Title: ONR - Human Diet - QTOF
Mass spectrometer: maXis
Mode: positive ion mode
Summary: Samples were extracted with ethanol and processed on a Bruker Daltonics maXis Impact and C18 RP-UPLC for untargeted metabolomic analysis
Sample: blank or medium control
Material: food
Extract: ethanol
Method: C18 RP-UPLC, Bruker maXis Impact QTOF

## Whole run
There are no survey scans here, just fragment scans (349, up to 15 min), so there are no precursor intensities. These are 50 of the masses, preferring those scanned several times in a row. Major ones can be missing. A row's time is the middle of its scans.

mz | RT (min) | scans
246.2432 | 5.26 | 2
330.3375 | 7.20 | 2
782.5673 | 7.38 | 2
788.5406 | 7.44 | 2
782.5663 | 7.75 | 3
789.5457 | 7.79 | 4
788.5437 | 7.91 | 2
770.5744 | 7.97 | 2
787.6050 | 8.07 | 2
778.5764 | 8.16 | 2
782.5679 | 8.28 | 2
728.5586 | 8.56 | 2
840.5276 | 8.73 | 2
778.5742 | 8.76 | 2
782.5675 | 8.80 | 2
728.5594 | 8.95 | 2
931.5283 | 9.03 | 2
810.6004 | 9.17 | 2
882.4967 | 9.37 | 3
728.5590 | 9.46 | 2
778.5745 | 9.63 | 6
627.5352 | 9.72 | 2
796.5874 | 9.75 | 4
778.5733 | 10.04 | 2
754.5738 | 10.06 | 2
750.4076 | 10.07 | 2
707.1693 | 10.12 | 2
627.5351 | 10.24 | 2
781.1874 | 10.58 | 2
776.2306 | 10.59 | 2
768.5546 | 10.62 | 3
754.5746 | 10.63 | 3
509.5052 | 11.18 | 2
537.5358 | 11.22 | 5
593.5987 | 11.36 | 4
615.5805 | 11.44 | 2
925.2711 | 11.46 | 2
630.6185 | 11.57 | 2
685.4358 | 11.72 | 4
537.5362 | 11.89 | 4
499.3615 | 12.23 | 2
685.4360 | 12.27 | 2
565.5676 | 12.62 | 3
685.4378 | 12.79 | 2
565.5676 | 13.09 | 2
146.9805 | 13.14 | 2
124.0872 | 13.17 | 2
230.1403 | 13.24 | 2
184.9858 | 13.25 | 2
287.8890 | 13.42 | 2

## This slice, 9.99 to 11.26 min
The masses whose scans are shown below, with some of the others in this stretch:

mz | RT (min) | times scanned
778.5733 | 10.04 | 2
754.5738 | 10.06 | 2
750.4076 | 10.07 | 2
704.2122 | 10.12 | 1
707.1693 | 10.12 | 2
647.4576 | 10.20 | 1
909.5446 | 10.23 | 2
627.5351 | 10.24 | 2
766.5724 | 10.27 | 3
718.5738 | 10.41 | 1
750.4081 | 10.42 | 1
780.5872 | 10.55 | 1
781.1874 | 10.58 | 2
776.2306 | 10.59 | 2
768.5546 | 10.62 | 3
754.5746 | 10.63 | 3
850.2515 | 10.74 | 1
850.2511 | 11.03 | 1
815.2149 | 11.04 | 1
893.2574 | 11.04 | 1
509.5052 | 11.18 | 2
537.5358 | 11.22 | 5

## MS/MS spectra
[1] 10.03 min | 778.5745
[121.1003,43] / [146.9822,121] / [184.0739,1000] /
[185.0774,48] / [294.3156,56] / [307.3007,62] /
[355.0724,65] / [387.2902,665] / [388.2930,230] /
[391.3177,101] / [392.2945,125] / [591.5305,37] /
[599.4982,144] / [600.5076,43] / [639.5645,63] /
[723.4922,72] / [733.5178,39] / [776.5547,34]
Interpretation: Ion formula probably C45H81NO7P+.
Peak assignments:
121.1003 = C9H13+
184.0739 = C5H15NO4P+
294.3156 = C20H40N+
307.3007 = C21H39O+
387.2902 = C25H39O3+
392.2945 = C27H38NO+

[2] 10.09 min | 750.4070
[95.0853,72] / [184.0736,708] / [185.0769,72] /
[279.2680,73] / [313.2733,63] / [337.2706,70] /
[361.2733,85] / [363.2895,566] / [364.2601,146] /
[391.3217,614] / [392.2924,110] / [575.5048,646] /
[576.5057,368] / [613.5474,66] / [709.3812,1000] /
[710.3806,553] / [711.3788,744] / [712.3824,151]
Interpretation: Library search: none. Formula: undetermined.

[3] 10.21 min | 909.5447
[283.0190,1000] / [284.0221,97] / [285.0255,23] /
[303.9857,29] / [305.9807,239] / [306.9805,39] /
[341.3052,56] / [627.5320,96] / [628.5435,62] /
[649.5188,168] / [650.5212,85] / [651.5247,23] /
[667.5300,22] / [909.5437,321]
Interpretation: A weak lead: PI 38:4, C47H83O13P, [M+Na]+.
Peak assignments:
283.0190 = C6H13NaO9P+
341.3052 = C21H41O3+
627.5320 = C39H72NaO4+
909.5437 = precursor

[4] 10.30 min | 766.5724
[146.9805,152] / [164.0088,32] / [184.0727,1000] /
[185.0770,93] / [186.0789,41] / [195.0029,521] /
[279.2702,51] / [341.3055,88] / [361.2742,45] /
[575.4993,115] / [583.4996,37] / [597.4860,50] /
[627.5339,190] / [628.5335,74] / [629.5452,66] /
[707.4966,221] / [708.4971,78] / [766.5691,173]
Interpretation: Ion formula C44H81NO7P+; adduct and structure open. Class: Glycerophospholipids. A better scan would help confirm this.
Peak assignments:
184.0727 = C5H15NO4P+
341.3055 = C21H41O3+
361.2742 = C23H37O3+
627.5339 = C41H71O4+
766.5691 = precursor

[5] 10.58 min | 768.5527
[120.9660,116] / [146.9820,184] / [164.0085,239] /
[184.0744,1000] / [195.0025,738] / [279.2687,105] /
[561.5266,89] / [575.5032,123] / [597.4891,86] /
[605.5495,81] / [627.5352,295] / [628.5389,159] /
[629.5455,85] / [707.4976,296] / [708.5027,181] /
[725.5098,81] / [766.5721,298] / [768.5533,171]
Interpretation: Ion formula probably C43H79NO8P+.

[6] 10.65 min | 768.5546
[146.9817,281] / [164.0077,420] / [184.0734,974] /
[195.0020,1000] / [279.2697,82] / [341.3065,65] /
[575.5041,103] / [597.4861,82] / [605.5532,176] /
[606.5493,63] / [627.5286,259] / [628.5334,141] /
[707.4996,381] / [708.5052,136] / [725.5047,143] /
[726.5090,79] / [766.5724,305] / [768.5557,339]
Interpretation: Ion formula probably C43H79NO8P+.

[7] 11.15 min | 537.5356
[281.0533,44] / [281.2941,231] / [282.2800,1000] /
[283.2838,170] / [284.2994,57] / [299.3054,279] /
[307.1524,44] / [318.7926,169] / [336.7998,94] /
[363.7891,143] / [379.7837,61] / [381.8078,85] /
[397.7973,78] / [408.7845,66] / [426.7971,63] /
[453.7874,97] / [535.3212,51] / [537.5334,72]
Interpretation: Tentatively N-[2-(hexadecanoylamino)ethyl]hexadecanamide, CCCCCCCCCCCCCCCC(=O)NCCNC(=O)CCCCCCCCCCCCCCC or a related isomer (C34H68N2O2, [M+H]+). Class: Fatty Acyls.
Peak assignments:
281.2941 = C18H37N2+
282.2800 = C18H36NO+
299.3054 = C18H39N2O+
537.5334 = precursor

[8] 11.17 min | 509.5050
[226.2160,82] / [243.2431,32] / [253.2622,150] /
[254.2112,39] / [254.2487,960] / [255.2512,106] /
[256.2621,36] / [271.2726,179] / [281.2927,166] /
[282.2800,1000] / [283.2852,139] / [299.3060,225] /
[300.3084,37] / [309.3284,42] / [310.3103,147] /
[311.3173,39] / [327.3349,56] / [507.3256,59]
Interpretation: Tentatively N-[2-(tetradecanoylamino)ethyl]hexadecanamide, CCCCCCCCCCCCCCCC(=O)NCCNC(=O)CCCCCCCCCCCCC or a related isomer (C32H64N2O2, [M+H]+). Class: Fatty Acyls.
Peak assignments:
226.2160 = C14H28NO+
254.2487 = C16H32NO+
282.2800 = C18H36NO+
299.3060 = C18H39N2O+
310.3103 = C20H40NO+

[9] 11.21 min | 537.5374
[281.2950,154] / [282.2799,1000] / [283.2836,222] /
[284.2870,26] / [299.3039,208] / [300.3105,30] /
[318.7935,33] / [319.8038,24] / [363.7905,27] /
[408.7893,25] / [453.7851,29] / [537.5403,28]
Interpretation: Likely formula C34H68N2O2 ([M+H]+, ion C34H69N2O2+). A better scan would help confirm this.
Possible structures for C34H68N2O2 [M+H]+ (probability):
29% N-[2-(hexadecanoylamino)ethyl]hexadecanamide, CCCCCCCCCCCCCCCC(=O)NCCNC(=O)CCCCCCCCCCCCCCC
3% 2-hexyl-N-[2-(2-hexyldecanoylamino)ethyl]decanamide, CCCCCCCCC(CCCCCC)C(=O)NCCNC(=O)C(CCCCCC)CCCCCCCC
68% not listed
Peak assignments:
281.2950 = C18H37N2+
282.2799 = C18H36NO+
537.5403 = precursor

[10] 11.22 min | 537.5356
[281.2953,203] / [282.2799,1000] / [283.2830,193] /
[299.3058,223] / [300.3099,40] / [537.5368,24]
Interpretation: Tentatively N-[2-(hexadecanoylamino)ethyl]hexadecanamide, CCCCCCCCCCCCCCCC(=O)NCCNC(=O)CCCCCCCCCCCCCCC or a related isomer (C34H68N2O2, [M+H]+). Class: Fatty Acyls.
Peak assignments:
281.2953 = C18H37N2+
282.2799 = C18H36NO+
299.3058 = C18H39N2O+
537.5368 = precursor

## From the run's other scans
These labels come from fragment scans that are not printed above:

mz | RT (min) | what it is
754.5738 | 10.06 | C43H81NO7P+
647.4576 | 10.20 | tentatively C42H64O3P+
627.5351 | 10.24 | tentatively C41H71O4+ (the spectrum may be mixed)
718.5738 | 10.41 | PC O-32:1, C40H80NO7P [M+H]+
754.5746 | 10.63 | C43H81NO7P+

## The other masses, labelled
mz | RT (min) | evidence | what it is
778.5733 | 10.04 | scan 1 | tentatively C45H81NO7P+
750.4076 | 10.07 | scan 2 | unlabelled
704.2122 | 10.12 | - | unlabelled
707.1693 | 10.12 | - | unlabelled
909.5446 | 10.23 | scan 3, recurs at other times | tentatively PI 38:4, C47H83O13P [M+Na]+ (perhaps background, or a peak's tail)
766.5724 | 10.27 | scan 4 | probably C44H81NO7P+
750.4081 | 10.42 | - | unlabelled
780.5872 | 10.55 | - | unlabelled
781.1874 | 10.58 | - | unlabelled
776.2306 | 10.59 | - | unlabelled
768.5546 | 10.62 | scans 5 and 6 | tentatively C43H79NO8P+
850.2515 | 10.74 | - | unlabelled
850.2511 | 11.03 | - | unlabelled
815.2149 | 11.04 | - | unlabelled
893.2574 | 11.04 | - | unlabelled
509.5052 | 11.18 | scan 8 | tentatively N-[2-(tetradecanoylamino)ethyl]hexadecanamide or an isomer, C32H64N2O2 [M+H]+, usually a lab contaminant
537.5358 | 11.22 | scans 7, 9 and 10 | tentatively N-[2-(hexadecanoylamino)ethyl]hexadecanamide or an isomer, C34H68N2O2 [M+H]+, usually a lab contaminant